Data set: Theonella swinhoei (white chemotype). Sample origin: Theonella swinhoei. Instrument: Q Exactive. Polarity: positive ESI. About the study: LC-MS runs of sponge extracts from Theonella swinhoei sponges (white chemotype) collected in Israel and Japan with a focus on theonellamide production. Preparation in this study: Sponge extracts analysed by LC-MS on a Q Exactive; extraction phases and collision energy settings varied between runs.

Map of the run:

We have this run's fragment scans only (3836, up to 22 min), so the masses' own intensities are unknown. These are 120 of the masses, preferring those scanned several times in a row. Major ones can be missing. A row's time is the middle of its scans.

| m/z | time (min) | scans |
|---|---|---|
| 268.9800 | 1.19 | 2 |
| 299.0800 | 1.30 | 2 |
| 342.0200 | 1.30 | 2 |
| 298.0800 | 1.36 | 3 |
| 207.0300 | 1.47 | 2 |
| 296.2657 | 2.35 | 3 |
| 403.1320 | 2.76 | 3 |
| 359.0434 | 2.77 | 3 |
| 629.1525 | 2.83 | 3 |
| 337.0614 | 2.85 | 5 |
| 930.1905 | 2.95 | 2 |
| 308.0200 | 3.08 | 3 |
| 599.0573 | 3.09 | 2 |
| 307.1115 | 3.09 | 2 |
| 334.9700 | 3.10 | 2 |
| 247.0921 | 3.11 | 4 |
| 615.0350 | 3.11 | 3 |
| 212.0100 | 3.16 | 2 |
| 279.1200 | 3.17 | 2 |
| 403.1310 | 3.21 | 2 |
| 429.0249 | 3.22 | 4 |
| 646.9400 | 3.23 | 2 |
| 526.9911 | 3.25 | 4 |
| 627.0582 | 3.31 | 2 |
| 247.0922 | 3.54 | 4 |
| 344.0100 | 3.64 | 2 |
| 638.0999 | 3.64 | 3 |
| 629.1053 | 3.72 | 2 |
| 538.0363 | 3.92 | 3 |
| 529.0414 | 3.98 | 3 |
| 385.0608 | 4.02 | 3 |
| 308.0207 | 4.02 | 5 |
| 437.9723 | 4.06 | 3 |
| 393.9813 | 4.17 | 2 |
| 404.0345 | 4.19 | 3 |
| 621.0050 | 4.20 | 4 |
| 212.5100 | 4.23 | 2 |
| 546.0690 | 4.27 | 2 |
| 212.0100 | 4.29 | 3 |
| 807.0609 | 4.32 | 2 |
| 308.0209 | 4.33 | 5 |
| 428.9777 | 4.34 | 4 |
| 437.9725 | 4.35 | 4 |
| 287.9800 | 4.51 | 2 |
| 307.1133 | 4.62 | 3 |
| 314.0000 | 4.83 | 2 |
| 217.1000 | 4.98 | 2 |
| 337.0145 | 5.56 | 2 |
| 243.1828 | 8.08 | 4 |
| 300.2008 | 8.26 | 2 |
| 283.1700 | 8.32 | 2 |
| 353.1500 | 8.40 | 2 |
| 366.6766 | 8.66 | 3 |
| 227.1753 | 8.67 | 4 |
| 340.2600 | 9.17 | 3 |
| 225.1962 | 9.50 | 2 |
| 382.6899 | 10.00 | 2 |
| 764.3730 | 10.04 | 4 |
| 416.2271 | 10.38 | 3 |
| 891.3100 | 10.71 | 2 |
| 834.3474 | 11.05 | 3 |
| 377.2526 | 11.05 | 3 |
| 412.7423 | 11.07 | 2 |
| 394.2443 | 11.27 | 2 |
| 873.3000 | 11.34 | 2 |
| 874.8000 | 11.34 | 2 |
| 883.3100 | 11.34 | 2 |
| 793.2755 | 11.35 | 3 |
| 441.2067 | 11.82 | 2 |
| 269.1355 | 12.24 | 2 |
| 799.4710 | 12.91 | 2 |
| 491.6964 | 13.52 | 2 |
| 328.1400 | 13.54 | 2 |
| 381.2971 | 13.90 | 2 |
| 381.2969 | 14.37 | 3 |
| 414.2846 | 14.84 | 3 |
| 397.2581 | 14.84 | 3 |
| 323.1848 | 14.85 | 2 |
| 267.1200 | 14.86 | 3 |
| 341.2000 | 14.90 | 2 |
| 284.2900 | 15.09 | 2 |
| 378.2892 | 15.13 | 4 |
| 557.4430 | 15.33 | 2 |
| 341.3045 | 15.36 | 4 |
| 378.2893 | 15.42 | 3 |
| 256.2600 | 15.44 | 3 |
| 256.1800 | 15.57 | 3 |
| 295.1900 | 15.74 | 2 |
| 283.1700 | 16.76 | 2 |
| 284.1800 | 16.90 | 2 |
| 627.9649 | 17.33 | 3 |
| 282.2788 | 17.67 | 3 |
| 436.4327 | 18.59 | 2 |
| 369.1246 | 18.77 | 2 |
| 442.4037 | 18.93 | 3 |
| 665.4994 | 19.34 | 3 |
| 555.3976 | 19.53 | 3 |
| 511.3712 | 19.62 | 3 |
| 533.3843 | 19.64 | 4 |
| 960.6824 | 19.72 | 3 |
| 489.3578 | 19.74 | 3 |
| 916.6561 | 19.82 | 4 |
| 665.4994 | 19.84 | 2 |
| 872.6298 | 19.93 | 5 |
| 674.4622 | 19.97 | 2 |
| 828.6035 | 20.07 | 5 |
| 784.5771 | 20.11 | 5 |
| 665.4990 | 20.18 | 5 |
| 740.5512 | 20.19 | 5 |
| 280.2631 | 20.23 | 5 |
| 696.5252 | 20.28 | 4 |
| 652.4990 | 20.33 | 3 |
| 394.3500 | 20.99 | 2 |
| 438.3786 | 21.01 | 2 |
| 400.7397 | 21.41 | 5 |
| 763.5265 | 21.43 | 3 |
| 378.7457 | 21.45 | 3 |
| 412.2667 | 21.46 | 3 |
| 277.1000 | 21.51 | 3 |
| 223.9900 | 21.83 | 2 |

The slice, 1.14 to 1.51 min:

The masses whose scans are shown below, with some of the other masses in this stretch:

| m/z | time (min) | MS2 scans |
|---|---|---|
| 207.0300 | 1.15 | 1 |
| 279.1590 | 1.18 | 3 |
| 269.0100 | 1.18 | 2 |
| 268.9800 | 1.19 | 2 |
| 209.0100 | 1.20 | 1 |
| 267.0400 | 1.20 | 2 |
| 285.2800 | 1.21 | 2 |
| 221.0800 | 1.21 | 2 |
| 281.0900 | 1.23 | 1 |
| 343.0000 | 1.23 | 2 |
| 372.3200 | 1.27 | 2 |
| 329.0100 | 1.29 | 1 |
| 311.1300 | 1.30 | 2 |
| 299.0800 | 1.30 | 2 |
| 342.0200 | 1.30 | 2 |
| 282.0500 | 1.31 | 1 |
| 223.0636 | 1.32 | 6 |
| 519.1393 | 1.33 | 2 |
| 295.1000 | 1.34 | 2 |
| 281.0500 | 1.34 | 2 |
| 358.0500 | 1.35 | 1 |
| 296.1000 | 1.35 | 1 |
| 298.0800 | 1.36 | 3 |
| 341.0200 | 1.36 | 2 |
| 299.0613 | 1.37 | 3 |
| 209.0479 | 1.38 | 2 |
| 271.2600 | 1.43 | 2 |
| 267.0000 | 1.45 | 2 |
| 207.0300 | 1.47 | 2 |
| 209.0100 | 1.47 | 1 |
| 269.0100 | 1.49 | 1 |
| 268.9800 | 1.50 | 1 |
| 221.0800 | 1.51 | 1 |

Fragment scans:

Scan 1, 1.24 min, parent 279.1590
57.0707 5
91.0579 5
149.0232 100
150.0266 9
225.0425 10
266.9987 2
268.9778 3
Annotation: Tentatively Dibutyl phthalate, CCCCOC(=O)c1ccccc1C(=O)OCCCC or a related isomer (C16H22O4, [M+H]+). (p = 0.51). Class: Benzene and substituted derivatives. A better scan would help confirm this.
Peak assignments: 149.0232 = C8H5O3+ loss of C8H18O; 57.0707 = C4H9+
Ranked candidates for C16H22O4 [M+H]+: Dibutyl phthalate, CCCCOC(=O)c1ccccc1C(=O)OCCCC, p=20%; Diisobutyl phthalate, CC(C)COC(=O)c1ccccc1C(=O)OCC(C)C, p=10%; Octyl hydrogen phthalate, CCCCCCCCOC(=O)c1ccccc1C(=O)O, p=8%; none of these, p=62%

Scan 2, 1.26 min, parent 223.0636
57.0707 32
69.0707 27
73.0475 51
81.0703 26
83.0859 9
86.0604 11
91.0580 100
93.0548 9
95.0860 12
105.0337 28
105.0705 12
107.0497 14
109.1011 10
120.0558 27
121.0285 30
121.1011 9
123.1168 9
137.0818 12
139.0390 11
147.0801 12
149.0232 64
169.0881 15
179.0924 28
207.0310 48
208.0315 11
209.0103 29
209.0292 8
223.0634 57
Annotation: Fragments with one fitting formula: 137.0818 C5H13O4+, 120.0558 C6H6N3+, 107.0497 C7H7O+, 105.0705 C8H9+, 95.0860 C7H11+, 93.0548 C3H9O3+, 83.0859 C6H11+, 81.0703 C6H9+.

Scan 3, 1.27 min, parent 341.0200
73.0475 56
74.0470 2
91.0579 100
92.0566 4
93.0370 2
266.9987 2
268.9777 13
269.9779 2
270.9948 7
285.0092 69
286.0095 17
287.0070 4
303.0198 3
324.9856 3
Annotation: Reads as metal adduct ion. (p = 0.85)

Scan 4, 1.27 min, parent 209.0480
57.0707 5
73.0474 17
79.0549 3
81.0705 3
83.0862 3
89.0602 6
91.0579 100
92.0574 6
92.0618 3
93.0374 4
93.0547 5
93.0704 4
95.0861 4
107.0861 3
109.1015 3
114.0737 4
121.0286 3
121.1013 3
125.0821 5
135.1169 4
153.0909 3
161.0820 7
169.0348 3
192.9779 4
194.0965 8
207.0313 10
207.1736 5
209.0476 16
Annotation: Fragments with one fitting formula: 93.0547 C3H9O3+, 89.0602 C4H9O2+. Tentative formulas, best first: C7H13O5S+, score 0.18.

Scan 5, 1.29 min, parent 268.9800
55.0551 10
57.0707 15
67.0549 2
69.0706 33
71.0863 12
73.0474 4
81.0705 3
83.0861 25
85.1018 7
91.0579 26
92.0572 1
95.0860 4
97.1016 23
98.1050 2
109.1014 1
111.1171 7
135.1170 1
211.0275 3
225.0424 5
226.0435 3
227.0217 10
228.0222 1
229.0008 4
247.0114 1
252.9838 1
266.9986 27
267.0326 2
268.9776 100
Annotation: Fragments with one fitting formula: 67.0549 C5H7+.

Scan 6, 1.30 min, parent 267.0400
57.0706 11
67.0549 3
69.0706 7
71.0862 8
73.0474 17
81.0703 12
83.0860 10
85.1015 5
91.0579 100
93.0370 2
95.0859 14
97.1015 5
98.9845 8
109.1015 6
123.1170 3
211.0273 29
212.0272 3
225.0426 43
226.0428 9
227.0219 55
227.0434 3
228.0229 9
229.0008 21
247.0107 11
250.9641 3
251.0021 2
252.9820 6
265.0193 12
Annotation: Fragments with one fitting formula: 57.0706 C4H9+.

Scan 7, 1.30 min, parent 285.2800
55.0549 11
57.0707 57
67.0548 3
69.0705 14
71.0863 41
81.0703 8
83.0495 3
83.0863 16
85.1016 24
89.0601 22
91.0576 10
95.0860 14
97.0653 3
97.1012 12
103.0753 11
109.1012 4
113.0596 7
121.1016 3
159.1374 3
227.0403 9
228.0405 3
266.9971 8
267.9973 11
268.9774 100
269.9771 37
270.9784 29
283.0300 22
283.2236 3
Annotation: Best ion formula, uncertain: C18H37O2+. (p = 0.70).
Peak assignments: 109.1012 = C8H13+; 103.0753 = C5H11O2+ loss of C13H26; 97.1012 = C7H13+ loss of C11H24O2; 95.0860 = C7H11+; 85.1016 = C6H13+; 83.0863 = C6H11+; 81.0703 = C6H9+; 71.0863 = C5H11+; 69.0705 = C5H9+; 57.0707 = C4H9+; 55.0549 = C4H7+

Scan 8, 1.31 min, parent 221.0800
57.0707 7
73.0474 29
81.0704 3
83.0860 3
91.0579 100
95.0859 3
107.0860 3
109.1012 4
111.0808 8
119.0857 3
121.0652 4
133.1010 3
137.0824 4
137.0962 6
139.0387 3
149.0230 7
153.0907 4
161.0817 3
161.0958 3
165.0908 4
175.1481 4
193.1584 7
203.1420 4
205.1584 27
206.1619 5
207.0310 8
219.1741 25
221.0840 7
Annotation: Best ion formula, uncertain: C12H13O4+. This spectrum alone may not be enough to confirm it. Some main peaks are unassigned, so the spectrum may be mixed.

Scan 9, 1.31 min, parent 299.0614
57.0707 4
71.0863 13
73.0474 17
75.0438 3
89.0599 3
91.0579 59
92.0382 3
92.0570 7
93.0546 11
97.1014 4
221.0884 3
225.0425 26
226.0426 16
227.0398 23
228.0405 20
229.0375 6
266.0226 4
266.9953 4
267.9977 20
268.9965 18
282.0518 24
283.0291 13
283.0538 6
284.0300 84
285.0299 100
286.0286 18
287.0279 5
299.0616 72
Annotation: Fragments with one fitting formula: 93.0546 C3H9O3+, 71.0863 C5H11+.

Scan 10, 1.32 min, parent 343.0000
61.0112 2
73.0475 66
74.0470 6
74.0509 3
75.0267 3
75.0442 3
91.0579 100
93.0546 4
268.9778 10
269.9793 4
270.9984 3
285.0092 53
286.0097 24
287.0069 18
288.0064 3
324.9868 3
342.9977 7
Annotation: Reads as metal adduct ion. (p = 0.95)

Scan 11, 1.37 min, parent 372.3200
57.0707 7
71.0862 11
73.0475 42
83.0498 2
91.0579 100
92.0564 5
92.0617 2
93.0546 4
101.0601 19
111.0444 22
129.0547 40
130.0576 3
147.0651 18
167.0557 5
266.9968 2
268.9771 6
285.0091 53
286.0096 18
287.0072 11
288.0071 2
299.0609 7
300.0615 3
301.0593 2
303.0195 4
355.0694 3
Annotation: Fragments with one fitting formula: 129.0547 C6H9O3+, 111.0444 C6H7O2+, 101.0601 C5H9O2+, 71.0862 C5H11+.

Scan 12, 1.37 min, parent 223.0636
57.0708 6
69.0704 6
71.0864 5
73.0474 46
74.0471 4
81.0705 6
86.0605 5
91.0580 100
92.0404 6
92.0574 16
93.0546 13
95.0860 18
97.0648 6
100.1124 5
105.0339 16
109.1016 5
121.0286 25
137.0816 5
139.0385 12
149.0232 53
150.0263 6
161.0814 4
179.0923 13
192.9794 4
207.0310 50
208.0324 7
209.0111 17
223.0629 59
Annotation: Fragments with one fitting formula: 137.0816 C5H13O4+, 97.0648 C6H9O+, 95.0860 C7H11+, 93.0546 C3H9O3+, 81.0705 C6H9+, 69.0704 C5H9+.

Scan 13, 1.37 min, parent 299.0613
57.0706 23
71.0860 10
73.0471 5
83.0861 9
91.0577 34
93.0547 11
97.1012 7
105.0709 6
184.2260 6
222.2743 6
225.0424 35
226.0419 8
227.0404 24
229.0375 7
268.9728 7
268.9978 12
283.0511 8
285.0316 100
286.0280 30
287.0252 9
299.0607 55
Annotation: Best ion formula, uncertain: C9H15O11+. May be an in-source fragment. Some main peaks are unassigned, so the spectrum may be mixed.

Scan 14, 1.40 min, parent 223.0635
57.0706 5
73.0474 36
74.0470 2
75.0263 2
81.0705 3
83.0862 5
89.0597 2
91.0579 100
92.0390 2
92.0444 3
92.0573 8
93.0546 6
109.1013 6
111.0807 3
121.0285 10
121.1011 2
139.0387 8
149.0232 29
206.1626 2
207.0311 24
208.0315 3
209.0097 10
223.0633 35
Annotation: Fragments with one fitting formula: 93.0546 C3H9O3+, 57.0706 C4H9+.

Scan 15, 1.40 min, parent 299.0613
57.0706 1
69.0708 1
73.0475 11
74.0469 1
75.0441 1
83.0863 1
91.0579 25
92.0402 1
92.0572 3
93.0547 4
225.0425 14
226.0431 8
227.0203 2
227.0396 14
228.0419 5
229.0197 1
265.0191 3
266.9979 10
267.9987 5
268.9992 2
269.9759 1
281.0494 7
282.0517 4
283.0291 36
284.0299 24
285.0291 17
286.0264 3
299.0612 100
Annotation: Best ion formula, uncertain: C9H15O11+. May be an in-source fragment.

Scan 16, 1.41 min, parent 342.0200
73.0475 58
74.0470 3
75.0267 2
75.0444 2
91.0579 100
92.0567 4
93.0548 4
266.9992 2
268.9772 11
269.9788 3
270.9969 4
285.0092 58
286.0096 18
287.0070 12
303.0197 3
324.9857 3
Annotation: Reads as siloxane background ion. (p = 0.95)

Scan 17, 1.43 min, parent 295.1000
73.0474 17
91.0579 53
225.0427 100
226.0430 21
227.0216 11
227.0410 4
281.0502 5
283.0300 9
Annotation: Reads as siloxane background ion. (p = 0.95)

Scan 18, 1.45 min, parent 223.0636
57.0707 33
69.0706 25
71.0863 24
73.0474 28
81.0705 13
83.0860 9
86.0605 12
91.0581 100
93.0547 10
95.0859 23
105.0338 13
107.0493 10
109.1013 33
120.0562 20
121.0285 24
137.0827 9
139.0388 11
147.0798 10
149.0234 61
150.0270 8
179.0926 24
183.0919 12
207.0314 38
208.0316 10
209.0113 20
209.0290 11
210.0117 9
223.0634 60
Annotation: Fragments with one fitting formula: 137.0827 C6H9N4+, 120.0562 C6H6N3+, 107.0493 C7H7O+, 95.0859 C7H11+, 93.0547 C3H9O3+, 83.0860 C6H11+, 81.0705 C6H9+, 71.0863 C5H11+, 69.0706 C5H9+.

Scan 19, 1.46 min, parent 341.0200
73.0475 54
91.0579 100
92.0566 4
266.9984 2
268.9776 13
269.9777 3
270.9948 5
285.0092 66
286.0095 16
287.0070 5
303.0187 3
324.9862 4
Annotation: Reads as metal adduct ion. (p = 0.85)

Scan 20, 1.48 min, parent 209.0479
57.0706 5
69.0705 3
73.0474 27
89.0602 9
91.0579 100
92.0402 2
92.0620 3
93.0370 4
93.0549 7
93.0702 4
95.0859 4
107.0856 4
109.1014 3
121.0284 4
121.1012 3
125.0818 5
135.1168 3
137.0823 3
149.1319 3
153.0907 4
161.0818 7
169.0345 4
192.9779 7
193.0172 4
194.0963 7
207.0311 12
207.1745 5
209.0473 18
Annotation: Fragments with one fitting formula: 161.0818 C7H13O4+, 93.0549 C3H9O3+, 89.0602 C4H9O2+, 57.0706 C4H9+. Tentative formulas, best first: C7H13O5S+, score 0.25.

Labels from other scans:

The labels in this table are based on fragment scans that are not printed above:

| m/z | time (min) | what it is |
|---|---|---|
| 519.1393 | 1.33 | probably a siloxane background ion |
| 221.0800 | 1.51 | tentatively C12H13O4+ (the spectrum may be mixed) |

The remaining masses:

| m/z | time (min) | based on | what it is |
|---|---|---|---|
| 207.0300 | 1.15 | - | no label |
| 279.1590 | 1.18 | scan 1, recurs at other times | tentatively Dibutyl phthalate or an isomer, C16H22O4 [M+H]+, usually a lab contaminant (perhaps background, or a peak's tail) |
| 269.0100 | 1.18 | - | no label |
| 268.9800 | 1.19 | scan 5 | no label |
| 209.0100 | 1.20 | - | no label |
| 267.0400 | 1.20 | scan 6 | no label |
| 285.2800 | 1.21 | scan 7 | tentatively C18H37O2+ |
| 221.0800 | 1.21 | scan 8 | tentatively C12H13O4+ (the spectrum may be mixed) |
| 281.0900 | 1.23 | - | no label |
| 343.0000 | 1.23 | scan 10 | probably a metal adduct ion |
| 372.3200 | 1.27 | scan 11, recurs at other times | no label (perhaps background, or a peak's tail) |
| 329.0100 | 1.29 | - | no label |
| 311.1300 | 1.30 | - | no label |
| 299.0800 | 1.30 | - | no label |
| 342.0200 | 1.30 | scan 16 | probably a siloxane background ion |
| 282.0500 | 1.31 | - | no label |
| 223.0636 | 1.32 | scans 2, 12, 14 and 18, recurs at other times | no label (perhaps background, or a peak's tail) |
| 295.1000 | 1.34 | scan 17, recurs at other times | probably a siloxane background ion (perhaps background, or a peak's tail) |
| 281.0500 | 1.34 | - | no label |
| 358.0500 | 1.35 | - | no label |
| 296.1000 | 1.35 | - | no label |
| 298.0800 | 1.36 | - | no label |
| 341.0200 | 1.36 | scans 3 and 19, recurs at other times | probably a metal adduct ion (perhaps background, or a peak's tail) |
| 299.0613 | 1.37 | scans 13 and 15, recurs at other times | tentatively C9H15O11+ (the spectrum may be mixed) (perhaps background, or a peak's tail) |
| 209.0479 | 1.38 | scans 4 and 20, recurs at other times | no label (perhaps background, or a peak's tail) |
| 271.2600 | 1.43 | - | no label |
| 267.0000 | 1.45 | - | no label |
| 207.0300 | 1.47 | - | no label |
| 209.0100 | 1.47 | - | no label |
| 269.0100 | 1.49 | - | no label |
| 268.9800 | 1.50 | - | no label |